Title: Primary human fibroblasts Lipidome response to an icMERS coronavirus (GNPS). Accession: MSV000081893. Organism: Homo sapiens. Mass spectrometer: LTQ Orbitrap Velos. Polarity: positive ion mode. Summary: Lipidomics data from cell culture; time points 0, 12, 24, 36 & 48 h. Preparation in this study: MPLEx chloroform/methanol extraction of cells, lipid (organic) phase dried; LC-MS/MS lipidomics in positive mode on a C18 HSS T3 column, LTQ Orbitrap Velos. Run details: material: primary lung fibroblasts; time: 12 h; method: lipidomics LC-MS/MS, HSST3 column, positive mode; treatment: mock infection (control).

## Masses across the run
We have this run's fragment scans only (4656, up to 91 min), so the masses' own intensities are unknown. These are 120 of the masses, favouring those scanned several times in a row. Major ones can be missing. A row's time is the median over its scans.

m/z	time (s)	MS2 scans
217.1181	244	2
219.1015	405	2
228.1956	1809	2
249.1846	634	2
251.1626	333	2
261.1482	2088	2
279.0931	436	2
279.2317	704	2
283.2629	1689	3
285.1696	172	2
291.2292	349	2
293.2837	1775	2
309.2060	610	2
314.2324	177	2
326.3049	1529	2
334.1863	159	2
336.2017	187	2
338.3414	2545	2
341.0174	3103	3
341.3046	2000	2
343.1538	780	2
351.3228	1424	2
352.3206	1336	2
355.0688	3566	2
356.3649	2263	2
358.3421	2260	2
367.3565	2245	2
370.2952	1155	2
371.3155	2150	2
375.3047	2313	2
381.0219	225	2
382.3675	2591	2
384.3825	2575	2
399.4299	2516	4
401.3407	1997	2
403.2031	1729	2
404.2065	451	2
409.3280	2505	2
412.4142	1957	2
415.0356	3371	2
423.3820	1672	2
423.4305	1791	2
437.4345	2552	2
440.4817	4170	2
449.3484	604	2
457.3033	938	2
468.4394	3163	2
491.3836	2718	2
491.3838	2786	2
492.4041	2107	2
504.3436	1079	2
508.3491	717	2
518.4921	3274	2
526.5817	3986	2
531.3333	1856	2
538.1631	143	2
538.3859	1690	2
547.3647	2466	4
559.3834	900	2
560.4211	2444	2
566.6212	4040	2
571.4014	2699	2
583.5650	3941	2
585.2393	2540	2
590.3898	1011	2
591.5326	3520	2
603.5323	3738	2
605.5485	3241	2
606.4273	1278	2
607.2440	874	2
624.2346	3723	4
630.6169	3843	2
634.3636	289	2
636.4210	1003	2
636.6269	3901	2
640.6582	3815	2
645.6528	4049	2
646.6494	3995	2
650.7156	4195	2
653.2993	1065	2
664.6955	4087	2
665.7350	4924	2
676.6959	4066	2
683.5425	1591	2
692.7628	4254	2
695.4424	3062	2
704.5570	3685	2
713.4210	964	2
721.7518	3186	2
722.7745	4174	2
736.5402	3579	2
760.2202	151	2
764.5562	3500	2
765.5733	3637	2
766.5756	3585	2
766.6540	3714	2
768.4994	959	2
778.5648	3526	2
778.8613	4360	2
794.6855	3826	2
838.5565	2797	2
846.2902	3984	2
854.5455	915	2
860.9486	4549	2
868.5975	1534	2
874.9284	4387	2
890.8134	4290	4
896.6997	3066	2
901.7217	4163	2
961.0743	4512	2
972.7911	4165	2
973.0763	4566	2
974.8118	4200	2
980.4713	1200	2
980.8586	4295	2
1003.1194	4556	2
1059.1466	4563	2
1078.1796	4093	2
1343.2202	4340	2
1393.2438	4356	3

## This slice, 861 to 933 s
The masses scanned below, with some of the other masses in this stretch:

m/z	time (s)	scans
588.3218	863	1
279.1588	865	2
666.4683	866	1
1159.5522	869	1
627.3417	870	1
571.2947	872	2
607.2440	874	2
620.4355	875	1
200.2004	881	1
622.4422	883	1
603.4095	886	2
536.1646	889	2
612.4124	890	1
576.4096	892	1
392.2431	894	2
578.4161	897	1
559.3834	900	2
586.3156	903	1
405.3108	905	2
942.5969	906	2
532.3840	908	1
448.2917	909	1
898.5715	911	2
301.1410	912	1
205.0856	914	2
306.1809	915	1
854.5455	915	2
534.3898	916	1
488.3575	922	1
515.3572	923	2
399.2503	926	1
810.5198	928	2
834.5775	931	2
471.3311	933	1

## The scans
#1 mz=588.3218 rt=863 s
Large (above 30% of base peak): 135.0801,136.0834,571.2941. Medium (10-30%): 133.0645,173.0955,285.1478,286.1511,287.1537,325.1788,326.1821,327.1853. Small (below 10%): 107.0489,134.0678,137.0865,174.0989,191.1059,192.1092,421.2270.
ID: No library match. Ranked ion formulas (unconfirmed): C29H47N3NaO8+, score 0.11. Mass differences fit NH3 to 571.2941.

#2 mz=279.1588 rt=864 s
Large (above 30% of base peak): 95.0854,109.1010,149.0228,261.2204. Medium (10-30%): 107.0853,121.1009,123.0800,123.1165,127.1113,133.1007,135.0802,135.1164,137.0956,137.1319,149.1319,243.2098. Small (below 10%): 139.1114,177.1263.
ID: C16H23O4+; most likely C16H22O4 as [M+H]+. No structure assigned. Likely class: Benzene and substituted derivatives.
Chance of each structure for C16H22O4 [M+H]+:
- 0.20 Dibutyl phthalate, CCCCOC(=O)c1ccccc1C(=O)OCCCC
- 0.11 Diisobutyl phthalate, CC(C)COC(=O)c1ccccc1C(=O)OCC(C)C
- 0.06 MEHP, CCCCC(CC)COC(=O)c1ccccc1C(=O)O
- 0.04 Octyl hydrogen phthalate, CCCCCCCCOC(=O)c1ccccc1C(=O)O
- 0.59 other
Annotated peaks:
- 177.1263 C12H17O+ (C4H6O3 lost)
- 149.1319 C11H17+ (C5H6O4 lost)
- 149.0228 C8H5O3+ (C8H18O lost)
- 139.1114 C9H15O+ (C7H8O3 lost)
- 137.1319 C10H17+ (C6H6O4 lost)
- 137.0956 C9H13O+ (C7H10O3 lost)
- 135.1164 C10H15+ (C6H8O4 lost)
- 135.0802 C9H11O+ (C7H12O3 lost)
- 133.1007 C10H13+ (C6H10O4 lost)
- 127.1113 C8H15O+ (C8H8O3 lost)
- 123.1165 C9H15+ (C7H8O4 lost)
- 123.0800 C8H11O+ (C8H12O3 lost)
- 121.1009 C9H13+ (C7H10O4 lost)
- 109.1010 C8H13+ (C8H10O4 lost)
- 107.0853 C8H11+ (C8H12O4 lost)
- 95.0854 C7H11+ (C9H12O4 lost)

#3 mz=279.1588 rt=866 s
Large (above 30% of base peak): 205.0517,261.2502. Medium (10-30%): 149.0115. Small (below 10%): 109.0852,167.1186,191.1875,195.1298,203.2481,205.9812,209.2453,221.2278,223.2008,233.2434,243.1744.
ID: The ion is C16H23O4+. A better scan would help confirm this. Some main peaks are unassigned, so the spectrum may be mixed.

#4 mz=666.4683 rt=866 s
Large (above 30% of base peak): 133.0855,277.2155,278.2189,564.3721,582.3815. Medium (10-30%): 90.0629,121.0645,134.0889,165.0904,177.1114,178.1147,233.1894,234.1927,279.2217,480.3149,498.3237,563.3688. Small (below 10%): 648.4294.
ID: Tentative composition C34H66NO11+. The selected precursor is its M+2 isotope peak.

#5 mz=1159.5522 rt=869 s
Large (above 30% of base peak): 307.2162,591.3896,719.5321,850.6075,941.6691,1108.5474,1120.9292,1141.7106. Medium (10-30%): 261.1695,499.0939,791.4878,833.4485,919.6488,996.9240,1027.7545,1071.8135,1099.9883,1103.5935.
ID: Tentative composition C72H80NaO12+. This ion alone may not settle the call.

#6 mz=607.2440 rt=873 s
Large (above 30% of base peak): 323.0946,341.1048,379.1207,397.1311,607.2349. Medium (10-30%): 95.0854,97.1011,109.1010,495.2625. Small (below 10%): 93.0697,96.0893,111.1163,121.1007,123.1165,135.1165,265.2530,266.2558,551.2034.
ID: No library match. Ranked ion formulas (unconfirmed): C24H39N4O14+, score 0.11. By mass alone: 135.1165 C10H15+, 123.1165 C9H15+, 121.1007 C9H13+, 111.1163 C8H15+, 109.1010 C8H13+, 97.1011 C7H13+, 95.0854 C7H11+.

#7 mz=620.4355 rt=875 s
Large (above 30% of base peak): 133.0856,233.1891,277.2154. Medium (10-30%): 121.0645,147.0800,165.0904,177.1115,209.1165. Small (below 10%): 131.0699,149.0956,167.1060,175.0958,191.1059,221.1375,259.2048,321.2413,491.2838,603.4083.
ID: Tentatively CCCCCCCCc1ccc(OCCOCCOCCOCCOCCOCCOCCOCCOCCO)cc1 or a related isomer (C32H58O10, [M+NH4]+). Likely class: Benzene and substituted derivatives.
Annotated peaks:
- 603.4083 C32H59O10+ (NH3 lost)
- 491.2838 C24H43O10+ (C8H19N lost)
- 321.2413 C20H33O3+
- 277.2154 C18H29O2+
- 259.2048 C18H27O+
- 233.1891 C16H25O+
- 221.1375 C10H21O5+
- 209.1165 C12H17O3+
- 191.1059 C12H15O2+
- 177.1115 C8H17O4+
- 175.0958 C8H15O4+
- 165.0904 C10H13O2+
- 149.0956 C10H13O+
- 147.0800 C10H11O+
- 133.0856 C6H13O3+
- 131.0699 C6H11O3+
- 121.0645 C8H9O+

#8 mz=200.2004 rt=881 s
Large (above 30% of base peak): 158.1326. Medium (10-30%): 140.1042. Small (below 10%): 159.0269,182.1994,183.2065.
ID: Tentative composition C12H26NO+. Some main peaks are unassigned, so the spectrum may be mixed.

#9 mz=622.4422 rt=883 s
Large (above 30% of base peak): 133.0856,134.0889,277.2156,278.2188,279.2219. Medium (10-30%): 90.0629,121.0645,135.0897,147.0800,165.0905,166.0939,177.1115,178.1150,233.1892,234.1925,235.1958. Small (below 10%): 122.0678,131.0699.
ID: Tentative composition C32H62NO10+. The selected precursor is its M+2 isotope peak.

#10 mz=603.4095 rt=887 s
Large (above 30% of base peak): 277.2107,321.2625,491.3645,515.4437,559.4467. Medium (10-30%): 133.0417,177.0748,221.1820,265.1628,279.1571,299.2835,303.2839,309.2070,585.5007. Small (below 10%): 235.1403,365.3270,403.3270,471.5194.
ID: Tentative composition C32H59O10+. A better scan would help confirm this. Some main peaks are unassigned, so the spectrum may be mixed.

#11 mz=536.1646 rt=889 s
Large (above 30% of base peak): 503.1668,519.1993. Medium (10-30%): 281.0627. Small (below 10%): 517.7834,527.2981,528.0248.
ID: Reads as siloxane background ion. A better scan would help confirm this.

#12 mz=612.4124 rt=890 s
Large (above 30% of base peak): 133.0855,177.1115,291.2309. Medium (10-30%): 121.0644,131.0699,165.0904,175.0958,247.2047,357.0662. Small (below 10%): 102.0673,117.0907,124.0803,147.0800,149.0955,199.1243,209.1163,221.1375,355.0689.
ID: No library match. Ranked ion formulas (unconfirmed): C33H58NO9+, score 0.11.

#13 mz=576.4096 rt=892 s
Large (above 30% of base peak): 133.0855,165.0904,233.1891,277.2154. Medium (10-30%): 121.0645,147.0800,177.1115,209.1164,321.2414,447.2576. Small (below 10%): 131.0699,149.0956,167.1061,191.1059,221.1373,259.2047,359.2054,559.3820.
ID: Tentatively Anapoe-X-114, CC(C)(C)CC(C)(C)c1ccc(OCCOCCOCCOCCOCCOCCOCCOCCO)cc1 or a related isomer (C30H54O9, [M+NH4]+). Likely class: Benzene and substituted derivatives.
Chance of each structure for C30H54O9 [M+NH4]+:
- 0.36 Anapoe-X-114, CC(C)(C)CC(C)(C)c1ccc(OCCOCCOCCOCCOCCOCCOCCOCCO)cc1
- 0.64 other
Annotated peaks:
- 559.3820 C30H55O9+ (NH3 lost)
- 447.2576 C22H39O9+ (C8H19N lost)
- 277.2154 C18H29O2+
- 259.2047 C18H27O+
- 233.1891 C16H25O+
- 221.1373 C10H21O5+
- 209.1164 C12H17O3+
- 191.1059 C12H15O2+
- 177.1115 C8H17O4+
- 165.0904 C10H13O2+
- 149.0956 C10H13O+
- 147.0800 C10H11O+
- 133.0855 C6H13O3+
- 131.0699 C6H11O3+
- 121.0645 C8H9O+

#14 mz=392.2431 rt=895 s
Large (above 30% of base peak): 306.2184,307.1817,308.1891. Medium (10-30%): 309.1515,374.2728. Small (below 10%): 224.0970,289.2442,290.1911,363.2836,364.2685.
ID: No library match. Formula: undetermined.

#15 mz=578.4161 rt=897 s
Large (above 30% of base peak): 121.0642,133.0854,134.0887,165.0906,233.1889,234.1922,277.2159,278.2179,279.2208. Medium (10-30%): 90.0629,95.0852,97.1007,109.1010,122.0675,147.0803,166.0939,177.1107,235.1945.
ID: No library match. Formula: undetermined. By mass alone: 109.1010 C8H13+, 97.1007 C7H13+, 95.0852 C7H11+.

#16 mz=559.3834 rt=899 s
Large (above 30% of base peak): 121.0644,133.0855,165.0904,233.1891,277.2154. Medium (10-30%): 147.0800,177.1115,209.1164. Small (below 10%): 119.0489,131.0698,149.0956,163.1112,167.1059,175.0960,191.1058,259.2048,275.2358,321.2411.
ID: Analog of Nonoxynol-9 (CCCCCCCCCc1ccc(OCCOCCOCCOCCOCCOCCOCCOCCOCCO)cc1); mass difference -58.0419, -C3H6O. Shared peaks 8, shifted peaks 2. Ion C30H55O9+, neutral C30H54O9. The formula is firmer than the structure.
Annotated peaks:
- 277.2154 C18H29O2+
- 233.1891 C16H25O+
- 209.1164 C12H17O3+
- 177.1115 C8H17O4+
- 165.0904 C10H13O2+
- 147.0800 C10H11O+
- 133.0855 C6H13O3+
- 121.0644 C8H9O+

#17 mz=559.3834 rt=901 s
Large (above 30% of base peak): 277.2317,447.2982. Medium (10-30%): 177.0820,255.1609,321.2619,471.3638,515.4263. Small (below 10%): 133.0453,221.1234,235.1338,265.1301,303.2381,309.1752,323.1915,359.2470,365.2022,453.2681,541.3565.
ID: The ion is C30H55O9+. A better scan would help confirm this.

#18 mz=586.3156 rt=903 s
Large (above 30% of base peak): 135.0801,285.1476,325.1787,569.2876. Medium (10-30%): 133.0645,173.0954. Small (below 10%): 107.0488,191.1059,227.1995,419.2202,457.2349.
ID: Tentatively CC(C)(c1ccc(O)cc1)c1ccc(OCC(O)COc2ccc(C(C)(C)c3ccc(OCC4CO4)cc3)cc2)cc1 or a related isomer (C36H40O6, [M+NH4]+). Likely class: Benzene and substituted derivatives.
Chance of each structure for C36H40O6 [M+NH4]+:
- 0.22 CC(C)(c1ccc(O)cc1)c1ccc(OCC(O)COc2ccc(C(C)(C)c3ccc(OCC4CO4)cc3)cc2)cc1
- 0.22 CC1(C)c2ccc(cc2)OCC(O)COc2ccc(cc2)C(C)(C)c2ccc(cc2)OCC(O)COc2ccc1cc2
- 0.56 other
Annotated peaks:
- 569.2876 C36H41O6+ (NH3 lost)
- 419.2202 C27H31O4+ (C9H13NO2 lost)
- 325.1787 C21H25O3+
- 285.1476 C18H21O3+
- 191.1059 C12H15O2+
- 173.0954 C12H13O+
- 135.0801 C9H11O+
- 133.0645 C9H9O+
- 107.0488 C7H7O+

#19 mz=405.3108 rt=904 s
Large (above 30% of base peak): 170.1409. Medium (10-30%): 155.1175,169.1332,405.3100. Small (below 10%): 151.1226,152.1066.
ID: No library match. Ranked ion formulas (unconfirmed): C24H41N2O3+, score 0.74. The first would be C24H40N2O3 as [M+H]+. If C24H41N2O3+: peaks explained: 169.1332 C9H17N2O+, 155.1175 C8H15N2O+, 151.1226 C9H15N2+.

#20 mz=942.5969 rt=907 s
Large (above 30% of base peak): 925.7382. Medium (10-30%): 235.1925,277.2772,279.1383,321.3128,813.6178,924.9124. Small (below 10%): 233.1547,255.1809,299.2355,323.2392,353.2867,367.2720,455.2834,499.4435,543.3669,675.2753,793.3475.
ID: The ion is C46H88NO18+. A better scan would help confirm this.

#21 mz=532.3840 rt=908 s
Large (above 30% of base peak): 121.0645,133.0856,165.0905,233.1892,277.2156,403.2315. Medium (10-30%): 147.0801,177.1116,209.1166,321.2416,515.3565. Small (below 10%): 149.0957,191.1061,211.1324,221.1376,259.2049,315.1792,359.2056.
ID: Tentatively CC(C)(C)CC(C)(C)c1ccc(OCCOCCOCCOCCOCCOCCOCCO)cc1 or a related isomer (C28H50O8, [M+NH4]+). Likely class: Benzene and substituted derivatives.
Chance of each structure for C28H50O8 [M+NH4]+:
- 0.43 CC(C)(C)CC(C)(C)c1ccc(OCCOCCOCCOCCOCCOCCOCCO)cc1
- 0.57 other
Annotated peaks:
- 515.3565 C28H51O8+ (NH3 lost)
- 403.2315 C20H35O8+ (C8H19N lost)
- 359.2056 C18H31O7+ (C10H23NO lost)
- 315.1792 C16H27O6+
- 277.2156 C18H29O2+
- 259.2049 C18H27O+
- 233.1892 C16H25O+
- 209.1166 C12H17O3+
- 191.1061 C12H15O2+
- 165.0905 C10H13O2+
- 147.0801 C10H11O+
- 121.0645 C8H9O+

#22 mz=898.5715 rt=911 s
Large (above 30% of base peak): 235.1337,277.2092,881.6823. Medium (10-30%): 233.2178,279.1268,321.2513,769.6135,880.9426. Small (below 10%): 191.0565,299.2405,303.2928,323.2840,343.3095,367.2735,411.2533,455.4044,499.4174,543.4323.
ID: The ion is C44H84NO17+. A better scan would help confirm this. Some main peaks are unassigned, so the spectrum may be mixed.

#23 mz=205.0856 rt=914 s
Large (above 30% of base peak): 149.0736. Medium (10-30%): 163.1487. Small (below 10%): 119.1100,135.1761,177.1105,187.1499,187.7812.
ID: Tentative composition C12H13O3+. A better scan would help confirm this. Some main peaks are unassigned, so the spectrum may be mixed.

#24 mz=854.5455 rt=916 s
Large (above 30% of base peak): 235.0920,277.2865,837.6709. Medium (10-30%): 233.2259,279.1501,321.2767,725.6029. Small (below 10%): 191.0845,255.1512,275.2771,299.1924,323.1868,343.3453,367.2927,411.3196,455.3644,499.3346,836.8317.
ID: The ion is C42H80NO16+. A better scan would help confirm this. Some main peaks are unassigned, so the spectrum may be mixed.

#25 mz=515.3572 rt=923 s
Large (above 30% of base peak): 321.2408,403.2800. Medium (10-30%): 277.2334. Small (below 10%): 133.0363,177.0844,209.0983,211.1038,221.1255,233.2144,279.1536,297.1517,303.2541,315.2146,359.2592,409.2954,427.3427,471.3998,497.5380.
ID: [M+H]+ of C28H50O8; best candidate, uncertain: CC(C)(C)CC(C)(C)c1ccc(OCCOCCOCCOCCOCCOCCOCCO)cc1. Likely class: Benzene and substituted derivatives. A better scan would help confirm this.
Chance of each structure for C28H50O8 [M+H]+:
- 0.61 CC(C)(C)CC(C)(C)c1ccc(OCCOCCOCCOCCOCCOCCOCCO)cc1
- 0.03 CCCCCCCCc1ccc(OCCOCCOCCOCCOCCOCCOCCO)cc1
- 0.36 other
Annotated peaks:
- 427.3427 C25H47O5+ (C3H4O3 lost)
- 403.2800 C25H39O4+
- 321.2408 C20H33O3+ (C8H18O5 lost)
- 315.2146 C17H31O5+

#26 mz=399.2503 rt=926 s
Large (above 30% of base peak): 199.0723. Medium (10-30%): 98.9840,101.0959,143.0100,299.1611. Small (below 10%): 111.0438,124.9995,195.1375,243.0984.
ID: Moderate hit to Tri(butoxyethyl)phosphate, CCCCOCCOP(=O)(OCCOCCCC)OCCOCCCC; C18H39O7P as [M+H]+. The formula is firmer than the structure. Compound class: Organic phosphoric acids and derivatives.
Annotated peaks:
- 299.1611 C12H28O6P+ (C6H12O lost)
- 243.0984 C8H20O6P+ (C10H20O lost)
- 199.0723 C6H16O5P+
- 143.0100 C2H8O5P+
- 124.9995 C2H6O4P+

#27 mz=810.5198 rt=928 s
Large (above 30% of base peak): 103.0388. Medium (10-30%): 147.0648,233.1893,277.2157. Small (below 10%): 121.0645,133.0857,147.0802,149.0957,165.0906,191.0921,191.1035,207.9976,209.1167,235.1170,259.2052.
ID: C40H76NO15+; most likely C40H72O15 as [M+NH4]+. No structure assigned. Likely class: Benzene and substituted derivatives.
Chance of each structure for C40H72O15 [M+NH4]+:
- 0.25 CCCCCCCCc1ccc(OCCOCCOCCOCCOCCOCCOCCOCCOCCOCCOCCOCCOCC(=O)O)cc1
- 0.13 CC(C)(C)CC(C)(C)c1ccc(OCCOCCOCCOCCOCCOCCOCCOCCOCCOCCOCCOCCOCC(=O)O)cc1 (in silico)
- 0.62 other
Annotated peaks:
- 277.2157 C18H29O2+
- 235.1170 C10H19O6+
- 233.1893 C16H25O+
- 165.0906 C10H13O2+
- 147.0802 C10H11O+
- 147.0648 C6H11O4+
- 133.0857 C6H13O3+
- 121.0645 C8H9O+
- 103.0388 C4H7O3+

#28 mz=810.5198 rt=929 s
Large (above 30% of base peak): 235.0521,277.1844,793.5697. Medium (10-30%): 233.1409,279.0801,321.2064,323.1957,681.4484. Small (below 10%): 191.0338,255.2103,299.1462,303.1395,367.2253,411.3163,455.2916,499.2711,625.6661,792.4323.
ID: The ion is C40H76NO15+. A better scan would help confirm this.

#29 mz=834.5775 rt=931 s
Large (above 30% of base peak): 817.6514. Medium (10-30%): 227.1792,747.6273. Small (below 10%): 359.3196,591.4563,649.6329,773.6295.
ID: Tentative composition C40H84NO16+. A better scan would help confirm this. Some main peaks are unassigned, so the spectrum may be mixed.

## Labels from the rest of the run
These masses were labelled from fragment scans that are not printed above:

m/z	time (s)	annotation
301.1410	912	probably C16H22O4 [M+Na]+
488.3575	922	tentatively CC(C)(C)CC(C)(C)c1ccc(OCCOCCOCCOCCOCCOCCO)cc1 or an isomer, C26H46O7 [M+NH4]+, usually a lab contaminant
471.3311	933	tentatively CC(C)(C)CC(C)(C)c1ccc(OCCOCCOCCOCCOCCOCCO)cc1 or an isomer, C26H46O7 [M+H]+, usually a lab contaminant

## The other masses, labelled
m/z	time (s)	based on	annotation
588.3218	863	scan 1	unlabelled
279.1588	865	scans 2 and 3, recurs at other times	probably C16H22O4 [M+H]+ (perhaps background, or a peak's tail)
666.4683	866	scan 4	perhaps an isotope peak of C34H66NO11+
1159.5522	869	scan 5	tentatively C72H80NaO12+
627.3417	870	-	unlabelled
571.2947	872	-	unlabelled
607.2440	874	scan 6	unlabelled
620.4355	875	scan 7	tentatively CCCCCCCCc1ccc(OCCOCCOCCOCCOCCOCCOCCOCCOCCO)cc1 or an isomer, C32H58O10 [M+NH4]+, usually a lab contaminant
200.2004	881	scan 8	tentatively C12H26NO+ (the spectrum may be mixed)
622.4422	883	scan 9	perhaps an isotope peak of C32H62NO10+
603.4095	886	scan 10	tentatively C32H59O10+ (the spectrum may be mixed)
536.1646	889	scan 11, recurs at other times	probably a siloxane background ion (perhaps background, or a peak's tail)
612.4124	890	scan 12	unlabelled
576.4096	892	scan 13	tentatively Anapoe-X-114 or an isomer, C30H54O9 [M+NH4]+, usually a lab contaminant
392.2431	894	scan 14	unlabelled
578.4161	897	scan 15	unlabelled
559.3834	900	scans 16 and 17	C30H55O9+
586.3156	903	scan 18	tentatively CC(C)(c1ccc(O)cc1)c1ccc(OCC(O)COc2ccc(C(C)(C)c3ccc(OCC4CO4)cc3)cc2)cc1 or an isomer, C36H40O6 [M+NH4]+, usually a lab contaminant
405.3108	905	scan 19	unlabelled
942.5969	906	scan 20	probably C46H88NO18+, in a PEG-type series, so probably a contaminant
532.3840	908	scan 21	tentatively CC(C)(C)CC(C)(C)c1ccc(OCCOCCOCCOCCOCCOCCOCCO)cc1 or an isomer, C28H50O8 [M+NH4]+, usually a lab contaminant
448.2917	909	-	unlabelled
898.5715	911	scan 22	probably C44H84NO17+ (the spectrum may be mixed), in a PEG-type series, so probably a contaminant
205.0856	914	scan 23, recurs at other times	tentatively C12H13O3+ (the spectrum may be mixed) (perhaps background, or a peak's tail)
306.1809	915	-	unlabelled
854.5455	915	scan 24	probably C42H80NO16+ (the spectrum may be mixed), in a PEG-type series, so probably a contaminant
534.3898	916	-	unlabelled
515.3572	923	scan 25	tentatively CC(C)(C)CC(C)(C)c1ccc(OCCOCCOCCOCCOCCOCCOCCO)cc1, C28H50O8 [M+H]+, usually a lab contaminant
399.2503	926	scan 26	tentatively Tri(butoxyethyl)phosphate or an isomer, C18H39O7P [M+H]+, usually a lab contaminant
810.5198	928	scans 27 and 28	probably C40H72O15 [M+NH4]+, in a PEG-type series, so probably a contaminant
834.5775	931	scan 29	tentatively C40H84NO16+ (the spectrum may be mixed)